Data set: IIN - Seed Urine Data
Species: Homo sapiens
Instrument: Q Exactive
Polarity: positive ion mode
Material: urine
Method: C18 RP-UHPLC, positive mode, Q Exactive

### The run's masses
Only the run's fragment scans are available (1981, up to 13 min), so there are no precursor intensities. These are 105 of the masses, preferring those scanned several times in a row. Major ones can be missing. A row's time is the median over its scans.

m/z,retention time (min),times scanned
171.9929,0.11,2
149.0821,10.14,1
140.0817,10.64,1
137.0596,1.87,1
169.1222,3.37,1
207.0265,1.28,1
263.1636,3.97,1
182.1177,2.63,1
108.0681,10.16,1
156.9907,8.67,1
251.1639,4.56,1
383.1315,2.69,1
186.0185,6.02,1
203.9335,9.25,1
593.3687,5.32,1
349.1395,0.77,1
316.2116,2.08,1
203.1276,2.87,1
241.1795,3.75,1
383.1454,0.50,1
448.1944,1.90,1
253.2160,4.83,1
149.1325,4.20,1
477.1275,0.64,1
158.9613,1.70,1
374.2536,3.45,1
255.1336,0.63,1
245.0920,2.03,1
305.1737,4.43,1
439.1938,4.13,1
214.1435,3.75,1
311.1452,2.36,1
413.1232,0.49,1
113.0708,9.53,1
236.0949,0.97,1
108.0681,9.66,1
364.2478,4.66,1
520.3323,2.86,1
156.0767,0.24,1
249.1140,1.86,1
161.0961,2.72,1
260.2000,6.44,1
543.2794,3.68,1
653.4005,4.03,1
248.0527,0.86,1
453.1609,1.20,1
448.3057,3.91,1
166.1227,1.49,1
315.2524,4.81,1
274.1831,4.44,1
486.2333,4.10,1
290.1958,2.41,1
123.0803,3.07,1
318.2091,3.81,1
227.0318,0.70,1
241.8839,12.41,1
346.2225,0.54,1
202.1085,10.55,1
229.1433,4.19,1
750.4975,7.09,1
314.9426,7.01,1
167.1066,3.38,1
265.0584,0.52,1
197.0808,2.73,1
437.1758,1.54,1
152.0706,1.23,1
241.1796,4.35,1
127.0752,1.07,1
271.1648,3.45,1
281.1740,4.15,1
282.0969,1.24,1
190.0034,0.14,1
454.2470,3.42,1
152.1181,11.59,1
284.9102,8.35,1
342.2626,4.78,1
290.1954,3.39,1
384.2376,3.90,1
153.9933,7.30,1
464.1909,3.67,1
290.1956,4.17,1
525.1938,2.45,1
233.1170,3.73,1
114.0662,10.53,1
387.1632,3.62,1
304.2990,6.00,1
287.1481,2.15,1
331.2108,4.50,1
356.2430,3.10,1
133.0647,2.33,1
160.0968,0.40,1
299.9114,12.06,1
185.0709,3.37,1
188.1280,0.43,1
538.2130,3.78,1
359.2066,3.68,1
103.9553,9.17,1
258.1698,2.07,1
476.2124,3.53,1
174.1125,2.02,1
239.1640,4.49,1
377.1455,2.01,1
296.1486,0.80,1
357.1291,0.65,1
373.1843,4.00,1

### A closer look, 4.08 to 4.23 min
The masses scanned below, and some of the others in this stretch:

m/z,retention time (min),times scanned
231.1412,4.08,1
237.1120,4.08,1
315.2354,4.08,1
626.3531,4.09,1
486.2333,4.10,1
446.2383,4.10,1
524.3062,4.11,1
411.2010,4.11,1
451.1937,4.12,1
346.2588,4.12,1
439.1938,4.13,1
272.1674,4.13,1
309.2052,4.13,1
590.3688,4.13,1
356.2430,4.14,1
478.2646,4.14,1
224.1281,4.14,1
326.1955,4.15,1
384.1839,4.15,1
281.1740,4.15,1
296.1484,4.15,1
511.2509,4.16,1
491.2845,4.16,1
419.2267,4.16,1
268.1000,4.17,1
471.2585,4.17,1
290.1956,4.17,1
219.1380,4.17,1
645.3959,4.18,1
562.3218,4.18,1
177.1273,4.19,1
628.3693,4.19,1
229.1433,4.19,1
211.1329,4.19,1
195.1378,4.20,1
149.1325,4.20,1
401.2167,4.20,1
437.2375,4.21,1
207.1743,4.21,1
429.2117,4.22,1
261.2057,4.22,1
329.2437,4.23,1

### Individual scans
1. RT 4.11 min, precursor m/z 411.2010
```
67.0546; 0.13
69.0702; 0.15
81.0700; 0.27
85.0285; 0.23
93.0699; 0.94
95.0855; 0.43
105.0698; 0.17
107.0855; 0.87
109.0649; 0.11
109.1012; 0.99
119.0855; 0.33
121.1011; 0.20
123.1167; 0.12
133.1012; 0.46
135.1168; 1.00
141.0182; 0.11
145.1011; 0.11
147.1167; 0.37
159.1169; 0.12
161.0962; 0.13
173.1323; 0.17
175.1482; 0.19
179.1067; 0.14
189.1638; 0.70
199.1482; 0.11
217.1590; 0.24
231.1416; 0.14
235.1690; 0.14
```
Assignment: Tentative composition C21H31O8+.
Peaks: 235.1690 C15H23O2+ | 217.1590 C15H21O+ | 199.1482 C15H19+ | 189.1638 C14H21+ | 179.1067 C11H15O2+ | 175.1482 C13H19+ | 173.1323 C13H17+ | 161.0962 C11H13O+ | 159.1169 C12H15+ | 147.1167 C11H15+ | 145.1011 C11H13+ | 141.0182 C6H5O4+ | 135.1168 C10H15+ | 133.1012 C10H13+ | 123.1167 C9H15+ | 121.1011 C9H13+ | 119.0855 C9H11+ | 109.1012 C8H13+ | 109.0649 C7H9O+ | 107.0855 C8H11+ | 105.0698 C8H9+ | 95.0855 C7H11+ | 93.0699 C7H9+ | 85.0285 C4H5O2+ | 81.0700 C6H9+ | 69.0702 C5H9+ | 67.0546 C5H7+

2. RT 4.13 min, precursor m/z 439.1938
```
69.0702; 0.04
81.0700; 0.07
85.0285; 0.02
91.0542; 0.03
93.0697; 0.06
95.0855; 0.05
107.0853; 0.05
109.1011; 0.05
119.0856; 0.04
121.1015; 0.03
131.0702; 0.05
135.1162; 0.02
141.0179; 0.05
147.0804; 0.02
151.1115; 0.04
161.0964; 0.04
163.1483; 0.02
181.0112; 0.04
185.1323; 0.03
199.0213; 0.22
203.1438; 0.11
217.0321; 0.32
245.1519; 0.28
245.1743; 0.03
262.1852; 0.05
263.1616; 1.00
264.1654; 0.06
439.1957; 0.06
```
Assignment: Likely formula C20H32O9 ([M+Na]+, ion C20H32NaO9+).
Peaks: 439.1957 precursor | 263.1616 C14H24NaO3+ | 245.1519 C14H22NaO2+ | 217.0321 C6H10NaO7+ | 203.1438 C14H19O+ | 199.0213 C6H8NaO6+ | 181.0112 C6H6NaO5+ | 161.0964 C11H13O+ | 151.1115 C10H15O+ | 141.0179 C6H5O4+ | 131.0702 C6H11O3+ | 119.0856 C9H11+ | 109.1011 C8H13+ | 107.0853 C8H11+ | 95.0855 C7H11+ | 93.0697 C7H9+ | 81.0700 C6H9+ | 69.0702 C5H9+

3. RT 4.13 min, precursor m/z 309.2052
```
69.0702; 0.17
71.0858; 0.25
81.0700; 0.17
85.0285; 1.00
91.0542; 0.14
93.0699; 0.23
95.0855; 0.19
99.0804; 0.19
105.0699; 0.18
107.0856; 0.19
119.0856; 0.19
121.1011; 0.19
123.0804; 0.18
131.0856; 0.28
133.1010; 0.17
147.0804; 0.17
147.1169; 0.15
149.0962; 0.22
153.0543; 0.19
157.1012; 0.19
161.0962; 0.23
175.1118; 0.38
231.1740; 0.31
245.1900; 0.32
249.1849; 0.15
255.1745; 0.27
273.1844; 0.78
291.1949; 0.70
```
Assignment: Ion formula C18H29O4+; adduct and structure open.
Peaks: 291.1949 C18H27O3+ (H2O lost) | 273.1844 C18H25O2+ (2 H2O lost) | 255.1745 C18H23O+ (3 H2O lost) | 249.1849 C16H25O2+ (C2H4O2 lost) | 245.1900 C17H25O+ (CH2O2 + H2O lost) | 231.1740 C16H23O+ (C2H6O3 lost) | 175.1118 C12H15O+ | 161.0962 C11H13O+ | 157.1012 C12H13+ | 153.0543 C8H9O3+ | 149.0962 C10H13O+ | 147.1169 C11H15+ | 147.0804 C10H11O+ | 133.1010 C10H13+ | 131.0856 C10H11+ | 123.0804 C8H11O+ | 121.1011 C9H13+ | 119.0856 C9H11+ | 107.0856 C8H11+ | 105.0699 C8H9+ | 99.0804 C6H11O+ | 95.0855 C7H11+ | 93.0699 C7H9+ | 91.0542 C7H7+ | 85.0285 C4H5O2+ | 81.0700 C6H9+ | 71.0858 C5H11+ | 69.0702 C5H9+

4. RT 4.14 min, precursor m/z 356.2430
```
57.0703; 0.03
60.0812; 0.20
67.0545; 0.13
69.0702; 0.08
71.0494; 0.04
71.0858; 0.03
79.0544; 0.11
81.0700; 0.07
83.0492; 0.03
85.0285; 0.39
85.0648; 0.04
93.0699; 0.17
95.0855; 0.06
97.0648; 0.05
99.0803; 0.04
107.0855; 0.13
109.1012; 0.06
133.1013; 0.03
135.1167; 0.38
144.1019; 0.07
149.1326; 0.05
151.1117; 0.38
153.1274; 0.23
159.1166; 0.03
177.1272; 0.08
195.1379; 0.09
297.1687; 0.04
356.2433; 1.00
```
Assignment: CAR 12:2;O, C19H33NO5, [M+H]+; acylcarnitine by its class-specific fragments.
Peaks: 356.2433 precursor | 297.1687 C16H25O5+ (C3H9N lost) | 195.1379 C12H19O2+ | 177.1272 C12H17O+ | 159.1166 C12H15+ | 153.1274 C10H17O+ | 151.1117 C10H15O+ | 149.1326 C11H17+ | 144.1019 C7H14NO2+ | 135.1167 C10H15+ | 133.1013 C10H13+ | 109.1012 C8H13+ | 107.0855 C8H11+ | 99.0803 C6H11O+ | 97.0648 C6H9O+ | 95.0855 C7H11+ | 93.0699 C7H9+ | 85.0648 C5H9O+ | 85.0285 C4H5O2+ | 83.0492 C5H7O+ | 81.0700 C6H9+ | 79.0544 C6H7+ | 71.0858 C5H11+ | 71.0494 C4H7O+ | 69.0702 C5H9+ | 67.0545 C5H7+ | 60.0812 C3H10N+ | 57.0703 C4H9+

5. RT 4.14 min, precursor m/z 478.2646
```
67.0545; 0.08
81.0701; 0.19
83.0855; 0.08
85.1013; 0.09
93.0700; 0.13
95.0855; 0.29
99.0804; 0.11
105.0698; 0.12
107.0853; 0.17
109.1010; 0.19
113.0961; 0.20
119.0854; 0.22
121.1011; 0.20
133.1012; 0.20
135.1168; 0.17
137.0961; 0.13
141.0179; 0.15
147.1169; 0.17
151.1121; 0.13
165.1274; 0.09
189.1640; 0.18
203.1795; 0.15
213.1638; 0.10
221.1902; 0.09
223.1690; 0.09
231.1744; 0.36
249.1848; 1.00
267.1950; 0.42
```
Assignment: Ranked ion formulas (unconfirmed): C22H40NO10+, score 0.89. The first would be C22H36O10 as [M+NH4]+. Under C22H40NO10+: fragments: 267.1950 C16H27O3+, 249.1848 C16H25O2+, 231.1744 C16H23O+, 223.1690 C14H23O2+, 221.1902 C15H25O+, 213.1638 C16H21+, 203.1795 C15H23+, 189.1640 C14H21+, 165.1274 C11H17O+, 151.1121 C10H15O+, 147.1169 C11H15+, 141.0179 C6H5O4+, 137.0961 C9H13O+, 135.1168 C10H15+, 133.1012 C10H13+, 121.1011 C9H13+, 119.0854 C9H11+, 113.0961 C7H13O+, 109.1010 C8H13+, 107.0853 C8H11+, 105.0698 C8H9+, 99.0804 C6H11O+, 95.0855 C7H11+, 93.0700 C7H9+, 85.1013 C6H13+, 83.0855 C6H11+, 81.0701 C6H9+, 67.0545 C5H7+.

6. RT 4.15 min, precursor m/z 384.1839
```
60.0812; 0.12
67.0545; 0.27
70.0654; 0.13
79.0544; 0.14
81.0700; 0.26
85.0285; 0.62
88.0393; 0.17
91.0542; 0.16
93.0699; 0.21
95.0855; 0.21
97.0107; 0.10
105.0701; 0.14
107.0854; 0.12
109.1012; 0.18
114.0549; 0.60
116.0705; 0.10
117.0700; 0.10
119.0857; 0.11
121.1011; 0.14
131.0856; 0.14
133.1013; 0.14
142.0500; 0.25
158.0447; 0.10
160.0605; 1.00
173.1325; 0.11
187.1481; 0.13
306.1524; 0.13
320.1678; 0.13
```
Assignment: Tentative composition C19H30NO5S+. Another ion of the same compound would help confirm this.
Peaks: 320.1678 C18H26NO2S+ (CH2O2 + H2O lost) | 306.1524 C17H24NO2S+ (C2H6O3 lost) | 187.1481 C14H19+ | 173.1325 C13H17+ | 160.0605 C6H10NO4+ | 158.0447 C6H8NO4+ | 142.0500 C6H8NO3+ | 133.1013 C10H13+ | 131.0856 C10H11+ | 121.1011 C9H13+ | 119.0857 C9H11+ | 117.0700 C9H9+ | 116.0705 C5H10NO2+ | 114.0549 C5H8NO2+ | 109.1012 C8H13+ | 107.0854 C8H11+ | 105.0701 C8H9+ | 97.0107 C5H5S+ | 95.0855 C7H11+ | 93.0699 C7H9+ | 91.0542 C7H7+ | 88.0393 C3H6NO2+ | 85.0285 C4H5O2+ | 81.0700 C6H9+ | 79.0544 C6H7+ | 70.0654 C4H8N+ | 67.0545 C5H7+ | 60.0812 C3H10N+

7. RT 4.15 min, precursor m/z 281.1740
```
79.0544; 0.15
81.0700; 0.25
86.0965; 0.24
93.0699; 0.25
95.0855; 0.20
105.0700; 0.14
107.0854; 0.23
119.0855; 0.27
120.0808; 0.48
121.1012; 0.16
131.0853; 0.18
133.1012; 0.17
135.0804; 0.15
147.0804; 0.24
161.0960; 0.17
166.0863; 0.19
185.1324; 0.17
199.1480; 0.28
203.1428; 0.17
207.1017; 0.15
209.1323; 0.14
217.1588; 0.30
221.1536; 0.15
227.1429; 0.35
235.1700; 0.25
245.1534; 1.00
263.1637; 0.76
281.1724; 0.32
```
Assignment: Neutral losses: H2O to 263.1637, 2 H2O to 245.1534, 3 H2O to 227.1429, CH2O2 + H2O to 217.1588. By mass alone: 135.0804 C9H11O+, 133.1012 C10H13+, 131.0853 C10H11+, 121.1012 C9H13+, 120.0808 C8H10N+, 119.0855 C9H11+, 107.0854 C8H11+, 105.0700 C8H9+, 95.0855 C7H11+, 93.0699 C7H9+, 86.0965 C5H12N+, 81.0700 C6H9+, 79.0544 C6H7+. Commonly read as 120.0808 (phenylalanine immonium), 86.0965 (leucine or isoleucine immonium), though other structures fit.

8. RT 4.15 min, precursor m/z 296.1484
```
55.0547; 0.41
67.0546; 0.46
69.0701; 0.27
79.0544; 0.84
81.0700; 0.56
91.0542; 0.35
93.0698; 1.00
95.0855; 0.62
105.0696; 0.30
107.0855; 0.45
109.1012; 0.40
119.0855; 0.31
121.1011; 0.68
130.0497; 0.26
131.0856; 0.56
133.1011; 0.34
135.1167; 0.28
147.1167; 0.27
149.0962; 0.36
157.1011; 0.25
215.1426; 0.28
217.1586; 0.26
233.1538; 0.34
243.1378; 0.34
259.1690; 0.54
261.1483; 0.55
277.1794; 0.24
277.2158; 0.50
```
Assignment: Likely formula C15H21NO5 ([M+H]+, ion C15H22NO5+).
Peaks: 157.1011 C12H13+ | 149.0962 C10H13O+ | 147.1167 C11H15+ | 135.1167 C10H15+ | 133.1011 C10H13+ | 131.0856 C10H11+ | 130.0497 C5H8NO3+ | 121.1011 C9H13+ | 119.0855 C9H11+ | 109.1012 C8H13+ | 107.0855 C8H11+ | 105.0696 C8H9+ | 95.0855 C7H11+ | 93.0698 C7H9+ | 91.0542 C7H7+ | 81.0700 C6H9+ | 79.0544 C6H7+ | 69.0701 C5H9+ | 67.0546 C5H7+ | 55.0547 C4H7+

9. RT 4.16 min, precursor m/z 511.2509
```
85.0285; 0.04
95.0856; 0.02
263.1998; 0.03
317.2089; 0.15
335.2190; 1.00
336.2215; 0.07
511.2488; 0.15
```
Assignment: Likely formula C24H40O10 ([M+Na]+, ion C24H40NaO10+). This scan alone may not settle the call.
Peaks: 511.2488 precursor | 335.2190 C18H32NaO4+ | 317.2089 C18H30NaO3+

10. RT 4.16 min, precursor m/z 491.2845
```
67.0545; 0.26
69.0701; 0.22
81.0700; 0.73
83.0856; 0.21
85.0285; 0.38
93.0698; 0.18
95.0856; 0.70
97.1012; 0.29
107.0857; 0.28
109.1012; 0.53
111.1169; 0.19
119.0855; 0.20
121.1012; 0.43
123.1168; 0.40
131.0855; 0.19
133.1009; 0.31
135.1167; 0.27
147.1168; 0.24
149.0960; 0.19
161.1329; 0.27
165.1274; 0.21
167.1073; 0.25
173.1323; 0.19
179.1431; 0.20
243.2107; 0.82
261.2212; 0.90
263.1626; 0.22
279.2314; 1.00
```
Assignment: By mass alone: 173.1323 C13H17+, 167.1073 C10H15O2+, 165.1274 C11H17O+, 161.1329 C12H17+, 149.0960 C10H13O+, 147.1168 C11H15+, 135.1167 C10H15+, 133.1009 C10H13+, 131.0855 C10H11+, 123.1168 C9H15+, 121.1012 C9H13+, 119.0855 C9H11+, 111.1169 C8H15+, 109.1012 C8H13+, 107.0857 C8H11+, 97.1012 C7H13+, 95.0856 C7H11+, 93.0698 C7H9+, 85.0285 C4H5O2+, 83.0856 C6H11+, 81.0700 C6H9+, 69.0701 C5H9+, 67.0545 C5H7+.

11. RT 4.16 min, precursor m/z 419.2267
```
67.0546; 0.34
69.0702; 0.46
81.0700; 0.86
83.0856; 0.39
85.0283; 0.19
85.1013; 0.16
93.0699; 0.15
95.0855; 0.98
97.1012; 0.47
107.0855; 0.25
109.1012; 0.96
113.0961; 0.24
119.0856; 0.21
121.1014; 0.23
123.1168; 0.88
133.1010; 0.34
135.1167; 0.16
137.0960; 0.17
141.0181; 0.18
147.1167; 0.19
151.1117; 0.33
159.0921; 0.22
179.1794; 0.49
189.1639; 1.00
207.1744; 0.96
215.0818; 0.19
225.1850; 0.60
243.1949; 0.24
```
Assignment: Likely formula C20H34O9 ([M+H]+, ion C20H35O9+).
Peaks: 243.1949 C14H27O3+ | 225.1850 C14H25O2+ | 207.1744 C14H23O+ | 189.1639 C14H21+ | 179.1794 C13H23+ | 151.1117 C10H15O+ | 147.1167 C11H15+ | 141.0181 C6H5O4+ | 137.0960 C9H13O+ | 135.1167 C10H15+ | 133.1010 C10H13+ | 123.1168 C9H15+ | 121.1014 C9H13+ | 119.0856 C9H11+ | 113.0961 C7H13O+ | 109.1012 C8H13+ | 107.0855 C8H11+ | 97.1012 C7H13+ | 95.0855 C7H11+ | 93.0699 C7H9+ | 85.1013 C6H13+ | 85.0283 C4H5O2+ | 83.0856 C6H11+ | 81.0700 C6H9+ | 69.0702 C5H9+ | 67.0546 C5H7+

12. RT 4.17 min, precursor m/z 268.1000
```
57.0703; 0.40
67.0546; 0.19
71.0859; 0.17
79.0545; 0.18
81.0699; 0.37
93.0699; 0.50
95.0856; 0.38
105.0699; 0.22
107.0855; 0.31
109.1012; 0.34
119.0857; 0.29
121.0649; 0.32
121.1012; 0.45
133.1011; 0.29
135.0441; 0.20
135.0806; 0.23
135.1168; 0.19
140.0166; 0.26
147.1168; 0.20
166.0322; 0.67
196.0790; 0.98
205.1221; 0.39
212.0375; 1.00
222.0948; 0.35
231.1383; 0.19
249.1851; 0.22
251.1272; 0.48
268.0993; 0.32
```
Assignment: Tentative composition C13H18NO3S+.
Peaks: 268.0993 precursor | 222.0948 C12H16NOS+ (CH2O2 lost) | 212.0375 C9H10NO3S+ (C4H8 lost) | 205.1221 C13H17O2+ (HNOS lost) | 196.0790 C10H14NOS+ (C3H4O2 lost) | 166.0322 C8H8NOS+ | 147.1168 C11H15+ | 140.0166 C6H6NOS+ | 135.1168 C10H15+ | 135.0806 C9H11O+ | 135.0441 C8H7O2+ | 133.1011 C10H13+ | 121.1012 C9H13+ | 121.0649 C8H9O+ | 119.0857 C9H11+ | 109.1012 C8H13+ | 107.0855 C8H11+ | 105.0699 C8H9+ | 95.0856 C7H11+ | 93.0699 C7H9+ | 81.0699 C6H9+ | 79.0545 C6H7+ | 71.0859 C5H11+ | 67.0546 C5H7+ | 57.0703 C4H9+

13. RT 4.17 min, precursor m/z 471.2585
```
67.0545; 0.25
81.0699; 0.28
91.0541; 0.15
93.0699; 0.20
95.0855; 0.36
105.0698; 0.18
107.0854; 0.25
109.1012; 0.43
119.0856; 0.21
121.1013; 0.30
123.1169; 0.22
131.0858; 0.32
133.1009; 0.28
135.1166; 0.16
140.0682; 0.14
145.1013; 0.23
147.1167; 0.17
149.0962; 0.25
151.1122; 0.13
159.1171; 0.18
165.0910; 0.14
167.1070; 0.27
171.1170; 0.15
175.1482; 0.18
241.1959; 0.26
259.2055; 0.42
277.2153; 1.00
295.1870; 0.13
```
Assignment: Ion formula C24H39O9+; adduct and structure open.
Peaks: 277.2153 C18H29O2+ | 259.2055 C18H27O+ | 241.1959 C18H25+ | 175.1482 C13H19+ | 171.1170 C13H15+ | 167.1070 C10H15O2+ | 165.0910 C10H13O2+ | 159.1171 C12H15+ | 151.1122 C10H15O+ | 149.0962 C10H13O+ | 147.1167 C11H15+ | 145.1013 C11H13+ | 135.1166 C10H15+ | 133.1009 C10H13+ | 131.0858 C10H11+ | 123.1169 C9H15+ | 121.1013 C9H13+ | 119.0856 C9H11+ | 109.1012 C8H13+ | 107.0854 C8H11+ | 105.0698 C8H9+ | 95.0855 C7H11+ | 93.0699 C7H9+ | 91.0541 C7H7+ | 81.0699 C6H9+ | 67.0545 C5H7+

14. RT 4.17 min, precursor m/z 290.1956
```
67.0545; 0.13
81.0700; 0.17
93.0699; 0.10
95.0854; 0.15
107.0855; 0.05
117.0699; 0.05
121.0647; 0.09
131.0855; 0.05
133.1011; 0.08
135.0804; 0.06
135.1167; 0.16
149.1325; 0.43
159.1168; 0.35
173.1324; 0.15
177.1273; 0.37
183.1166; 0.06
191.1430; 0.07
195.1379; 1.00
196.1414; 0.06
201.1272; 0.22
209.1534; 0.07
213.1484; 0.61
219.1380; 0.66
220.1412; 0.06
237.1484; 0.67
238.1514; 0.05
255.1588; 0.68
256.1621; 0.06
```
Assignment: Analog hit: FA 13:1;O3 | [M+NH4]+ | delta +12.0000 | +C. So [M+NH4]+ of C14H24O5. The scaffold is a hypothesis.
Peaks: 255.1588 C14H23O4+ (H2O + NH3 lost) | 237.1484 C14H21O3+ (2 H2O + NH3 lost) | 219.1380 C14H19O2+ | 213.1484 C12H21O3+ (C2H7NO2 lost) | 209.1534 C13H21O2+ | 201.1272 C14H17O+ | 195.1379 C12H19O2+ | 191.1430 C13H19O+ | 177.1273 C12H17O+ | 173.1324 C13H17+ | 159.1168 C12H15+ | 149.1325 C11H17+ | 135.1167 C10H15+ | 135.0804 C9H11O+ | 133.1011 C10H13+ | 131.0855 C10H11+ | 121.0647 C8H9O+ | 117.0699 C9H9+ | 107.0855 C8H11+ | 95.0854 C7H11+ | 93.0699 C7H9+ | 81.0700 C6H9+

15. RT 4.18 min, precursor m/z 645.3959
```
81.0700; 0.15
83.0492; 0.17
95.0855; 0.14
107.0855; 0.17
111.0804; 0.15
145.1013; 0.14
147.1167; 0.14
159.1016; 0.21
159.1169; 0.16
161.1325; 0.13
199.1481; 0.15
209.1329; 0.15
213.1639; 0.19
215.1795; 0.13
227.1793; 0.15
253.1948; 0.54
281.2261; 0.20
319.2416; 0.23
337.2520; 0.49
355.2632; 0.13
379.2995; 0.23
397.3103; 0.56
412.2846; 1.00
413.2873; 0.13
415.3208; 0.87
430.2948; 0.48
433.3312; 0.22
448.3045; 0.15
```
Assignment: Likely formula C32H53NO11 ([M+NH4]+, ion C32H57N2O11+). This scan alone may not settle the call.
Peaks: 448.3045 C26H42NO5+ | 433.3312 C27H45O4+ | 415.3208 C27H43O3+ | 337.2520 C24H33O+ | 319.2416 C24H31+ | 281.2261 C21H29+ | 253.1948 C19H25+ | 227.1793 C17H23+ | 215.1795 C16H23+ | 213.1639 C16H21+ | 209.1329 C16H17+ | 199.1481 C15H19+ | 161.1325 C12H17+ | 159.1169 C12H15+ | 159.1016 C8H15O3+ | 147.1167 C11H15+ | 145.1013 C11H13+ | 111.0804 C7H11O+ | 107.0855 C8H11+ | 95.0855 C7H11+ | 83.0492 C5H7O+ | 81.0700 C6H9+

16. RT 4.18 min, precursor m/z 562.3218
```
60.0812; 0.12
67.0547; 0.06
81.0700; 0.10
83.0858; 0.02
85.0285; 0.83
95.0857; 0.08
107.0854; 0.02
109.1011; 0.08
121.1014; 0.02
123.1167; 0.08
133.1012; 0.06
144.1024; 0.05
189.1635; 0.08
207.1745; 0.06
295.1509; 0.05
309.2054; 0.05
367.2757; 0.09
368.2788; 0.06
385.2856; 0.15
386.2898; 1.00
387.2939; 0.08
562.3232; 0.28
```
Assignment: Likely formula C27H47NO11 ([M+H]+, ion C27H48NO11+).
Peaks: 562.3232 precursor | 386.2898 C21H40NO5+ | 368.2788 C21H38NO4+ | 309.2054 C18H29O4+ | 207.1745 C14H23O+ | 189.1635 C14H21+ | 144.1024 C7H14NO2+ | 133.1012 C10H13+ | 123.1167 C9H15+ | 109.1011 C8H13+ | 95.0857 C7H11+ | 85.0285 C4H5O2+ | 81.0700 C6H9+ | 67.0547 C5H7+ | 60.0812 C3H10N+

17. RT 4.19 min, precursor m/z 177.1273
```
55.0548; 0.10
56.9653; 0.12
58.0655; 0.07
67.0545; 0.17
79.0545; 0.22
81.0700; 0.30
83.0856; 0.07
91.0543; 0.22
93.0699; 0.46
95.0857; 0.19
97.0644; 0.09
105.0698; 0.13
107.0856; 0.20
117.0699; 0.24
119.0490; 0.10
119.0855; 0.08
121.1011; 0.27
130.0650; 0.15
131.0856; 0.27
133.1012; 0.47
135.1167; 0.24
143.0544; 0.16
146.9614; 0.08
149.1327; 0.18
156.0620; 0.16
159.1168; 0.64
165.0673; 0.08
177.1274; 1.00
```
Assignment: Ion formula C12H17O+; adduct and structure open.
Peaks: 177.1274 precursor | 159.1168 C12H15+ (H2O lost) | 149.1327 C11H17+ (CO lost) | 135.1167 C10H15+ (C2H2O lost) | 133.1012 C10H13+ (C2H4O lost) | 131.0856 C10H11+ (C2H6O lost) | 121.1011 C9H13+ (C3H4O lost) | 119.0855 C9H11+ (C3H6O lost) | 119.0490 C8H7O+ (C4H10 lost) | 117.0699 C9H9+ (C3H8O lost) | 107.0856 C8H11+ (C4H6O lost) | 105.0698 C8H9+ (C4H8O lost) | 97.0644 C6H9O+ (C6H8 lost) | 95.0857 C7H11+ (C5H6O lost) | 93.0699 C7H9+ (C5H8O lost) | 91.0543 C7H7+ (C5H10O lost) | 83.0856 C6H11+ (C6H6O lost) | 81.0700 C6H9+ (C6H8O lost) | 79.0545 C6H7+ (C6H10O lost) | 67.0545 C5H7+ | 55.0548 C4H7+

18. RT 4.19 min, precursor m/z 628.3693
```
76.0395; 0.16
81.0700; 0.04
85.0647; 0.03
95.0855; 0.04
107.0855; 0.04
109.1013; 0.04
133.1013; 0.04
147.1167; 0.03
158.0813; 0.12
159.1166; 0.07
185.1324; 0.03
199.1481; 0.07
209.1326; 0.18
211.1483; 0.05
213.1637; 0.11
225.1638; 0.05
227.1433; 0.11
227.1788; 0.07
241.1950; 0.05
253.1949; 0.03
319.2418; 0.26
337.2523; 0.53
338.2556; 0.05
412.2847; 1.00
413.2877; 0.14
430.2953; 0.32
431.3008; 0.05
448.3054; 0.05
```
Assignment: Elutes with scan 15, and together they fit one molecule, C32H53NO11, as [M+NH4]+ there and [M+H]+ here. So this ion is probably C32H54NO11+.
Peaks: 448.3054 C26H42NO5+ | 430.2953 C26H40NO4+ | 337.2523 C24H33O+ | 319.2418 C24H31+ | 241.1950 C18H25+ | 227.1788 C17H23+ | 227.1433 C16H19O+ | 225.1638 C17H21+ | 213.1637 C16H21+ | 211.1483 C16H19+ | 209.1326 C16H17+ | 199.1481 C15H19+ | 159.1166 C12H15+ | 158.0813 C7H12NO3+ | 107.0855 C8H11+ | 95.0855 C7H11+ | 76.0395 C2H6NO2+
Candidates for C32H53NO11 [M+H]+, with the chance of each: 0.08 CC(CCC(=O)NCC(=O)O)C1CCC2C3C(O)CC4CC(OC5OC(CO)C(O)C(O)C5O)CCC4(C)C3CC(O)C12C (in silico) | 0.03 CC(CCC(=O)NCC(=O)O)C1CCC2C3C(O)CC4CC(O)CCC4(C)C3CC(OC3OC(CO)C(O)C(O)C3O)C12C (in silico) | 0.89 not listed

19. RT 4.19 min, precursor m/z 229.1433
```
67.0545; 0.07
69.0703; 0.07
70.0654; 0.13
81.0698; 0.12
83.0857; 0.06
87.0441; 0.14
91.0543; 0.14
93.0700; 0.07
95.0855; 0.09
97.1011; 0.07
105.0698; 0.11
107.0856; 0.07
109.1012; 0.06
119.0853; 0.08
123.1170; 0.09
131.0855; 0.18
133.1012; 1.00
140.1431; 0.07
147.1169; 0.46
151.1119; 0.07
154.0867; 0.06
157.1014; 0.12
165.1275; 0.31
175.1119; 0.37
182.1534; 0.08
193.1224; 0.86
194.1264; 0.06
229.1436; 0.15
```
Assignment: C12H21O4+ fits the precursor's mass; [M+H]+ of C12H20O4. Structure not assigned.
Peaks: 229.1436 precursor | 193.1224 C12H17O2+ (2 H2O lost) | 175.1119 C12H15O+ (3 H2O lost) | 165.1275 C11H17O+ (CH2O2 + H2O lost) | 157.1014 C12H13+ | 151.1119 C10H15O+ (C2H6O3 lost) | 147.1169 C11H15+ | 133.1012 C10H13+ | 131.0855 C10H11+ | 123.1170 C9H15+ | 119.0853 C9H11+ | 109.1012 C8H13+ | 107.0856 C8H11+ | 105.0698 C8H9+ | 97.1011 C7H13+ | 95.0855 C7H11+ | 93.0700 C7H9+ | 91.0543 C7H7+ | 87.0441 C4H7O2+ | 83.0857 C6H11+ | 81.0698 C6H9+ | 69.0703 C5H9+ | 67.0545 C5H7+

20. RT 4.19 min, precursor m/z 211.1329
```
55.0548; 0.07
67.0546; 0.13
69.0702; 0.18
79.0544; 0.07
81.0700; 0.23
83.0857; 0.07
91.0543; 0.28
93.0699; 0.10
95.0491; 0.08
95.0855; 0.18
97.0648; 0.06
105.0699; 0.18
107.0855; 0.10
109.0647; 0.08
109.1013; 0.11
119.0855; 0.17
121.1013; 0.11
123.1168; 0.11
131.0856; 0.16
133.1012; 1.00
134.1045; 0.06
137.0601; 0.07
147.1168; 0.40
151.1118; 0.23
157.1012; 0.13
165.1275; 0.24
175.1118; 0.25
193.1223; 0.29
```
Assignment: Appears at about the same time as scan 19, and together they fit one molecule, C12H20O4, as [M+H]+ there and [M+H-H2O]+ here. Without that clue: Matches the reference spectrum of Jasmonic acid. Formula C12H18O3, ion [M+H]+, structure CCC=CCC1C(=O)CCC1CC(=O)O.
Peaks: 193.1223 C12H17O2+ (H2O lost) | 175.1118 C12H15O+ (2 H2O lost) | 165.1275 C11H17O+ (CH2O2 lost) | 157.1012 C12H13+ (3 H2O lost) | 151.1118 C10H15O+ (*C1CCC(=O)C1CC=CCC) | 147.1168 C11H15+ (CH2O2 + H2O lost) | 137.0601 C8H9O2+ (C4H10O lost) | 133.1012 C10H13+ (C2H6O3 lost) | 131.0856 C10H11+ | 123.1168 C9H15+ (C3H4O3 lost) | 121.1013 C9H13+ (C3H6O3 lost) | 119.0855 C9H11+ (C3H8O3 lost) | 109.1013 C8H13+ | 109.0647 C7H9O+ | 107.0855 C8H11+ | 105.0699 C8H9+ | 97.0648 C6H9O+ | 95.0855 C7H11+ | 95.0491 C6H7O+ | 93.0699 C7H9+ | 91.0543 C7H7+ | 83.0857 C6H11+ | 81.0700 C6H9+ | 79.0544 C6H7+ | 69.0702 C5H9+ (*CC=CCC) | 67.0546 C5H7+ | 55.0548 C4H7+ (*C=CCC)

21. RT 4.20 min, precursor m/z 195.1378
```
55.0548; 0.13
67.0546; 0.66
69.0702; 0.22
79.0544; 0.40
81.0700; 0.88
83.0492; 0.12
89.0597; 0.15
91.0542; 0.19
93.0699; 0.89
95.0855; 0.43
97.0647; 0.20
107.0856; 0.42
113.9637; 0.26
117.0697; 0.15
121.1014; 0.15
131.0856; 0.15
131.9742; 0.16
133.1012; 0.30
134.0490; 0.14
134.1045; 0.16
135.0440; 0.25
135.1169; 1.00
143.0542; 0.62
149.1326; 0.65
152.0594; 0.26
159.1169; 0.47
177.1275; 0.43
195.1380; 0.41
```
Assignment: Ion formula C12H19O2+; adduct and structure open.
Peaks: 195.1380 precursor | 177.1275 C12H17O+ (H2O lost) | 159.1169 C12H15+ (2 H2O lost) | 149.1326 C11H17+ (CH2O2 lost) | 135.1169 C10H15+ (C2H4O2 lost) | 133.1012 C10H13+ (C2H6O2 lost) | 131.0856 C10H11+ | 121.1014 C9H13+ (C3H6O2 lost) | 117.0697 C9H9+ | 107.0856 C8H11+ (C4H8O2 lost) | 97.0647 C6H9O+ (C6H10O lost) | 95.0855 C7H11+ | 93.0699 C7H9+ | 91.0542 C7H7+ | 83.0492 C5H7O+ | 81.0700 C6H9+ | 79.0544 C6H7+ | 69.0702 C5H9+ | 67.0546 C5H7+ | 55.0548 C4H7+

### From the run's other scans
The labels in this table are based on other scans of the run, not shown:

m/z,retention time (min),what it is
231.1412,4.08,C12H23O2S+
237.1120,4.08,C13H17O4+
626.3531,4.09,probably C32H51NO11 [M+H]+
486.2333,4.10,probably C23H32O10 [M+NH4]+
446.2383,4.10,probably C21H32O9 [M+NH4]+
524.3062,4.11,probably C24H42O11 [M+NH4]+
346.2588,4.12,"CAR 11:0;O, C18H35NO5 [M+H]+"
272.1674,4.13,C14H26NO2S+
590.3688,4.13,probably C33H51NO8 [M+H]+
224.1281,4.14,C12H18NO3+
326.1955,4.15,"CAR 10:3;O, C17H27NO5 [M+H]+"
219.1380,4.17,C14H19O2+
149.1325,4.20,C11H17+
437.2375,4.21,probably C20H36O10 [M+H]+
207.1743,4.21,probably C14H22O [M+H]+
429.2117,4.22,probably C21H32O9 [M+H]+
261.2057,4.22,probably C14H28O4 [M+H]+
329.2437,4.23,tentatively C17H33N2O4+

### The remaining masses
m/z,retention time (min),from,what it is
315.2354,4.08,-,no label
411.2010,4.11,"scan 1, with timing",probably [M+H-H2O]+ of the molecule that gives 446.2383 (C21H32O9)
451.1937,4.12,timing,probably [M+Na]+ of the molecule that gives 446.2383 (C21H32O9)
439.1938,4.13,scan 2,probably C20H32O9 [M+Na]+
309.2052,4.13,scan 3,C18H29O4+
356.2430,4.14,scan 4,"CAR 12:2;O, C19H33NO5 [M+H]+"
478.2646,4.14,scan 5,no label
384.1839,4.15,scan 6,tentatively C19H30NO5S+
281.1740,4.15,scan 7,no label
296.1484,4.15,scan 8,probably C15H21NO5 [M+H]+
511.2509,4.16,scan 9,probably C24H40O10 [M+Na]+
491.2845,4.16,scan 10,no label
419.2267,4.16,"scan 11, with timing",probably [M+H-H2O]+ of the molecule that gives 437.2375 (C20H36O10)
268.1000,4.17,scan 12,tentatively C13H18NO3S+
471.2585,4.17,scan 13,C24H39O9+
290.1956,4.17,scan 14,probably C14H24O5 [M+NH4]+
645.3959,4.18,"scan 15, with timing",probably [M+NH4]+ of the molecule that gives 628.3693 (C32H53NO11)
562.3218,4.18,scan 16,probably C27H47NO11 [M+H]+
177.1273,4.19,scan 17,C12H17O+
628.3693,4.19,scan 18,probably C32H53NO11 [M+H]+
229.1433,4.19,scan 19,probably C12H20O4 [M+H]+
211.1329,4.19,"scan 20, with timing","putatively Jasmonic acid, C12H18O3 [M+H]+, though it may just be [M+H-H2O]+ of the molecule that gives 229.1433 (C12H20O4)"
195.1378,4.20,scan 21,C12H19O2+
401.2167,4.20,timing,probably [M+H-2H2O]+ of the molecule that gives 437.2375 (C20H36O10)

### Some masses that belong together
- At 4.10 min, 3 masses probably come from one molecule, C21H32O9: 446.2383 [M+NH4]+, 451.1937 [M+Na]+ and 411.2010 [M+H-H2O]+.
- At 4.19 min, 2 masses probably come from one molecule, C32H53NO11: 628.3693 [M+H]+ and 645.3959 [M+NH4]+.
- At 4.21 min, 3 masses probably come from one molecule, C20H36O10: 437.2375 [M+H]+, 419.2267 [M+H-H2O]+ and 401.2167 [M+H-2H2O]+.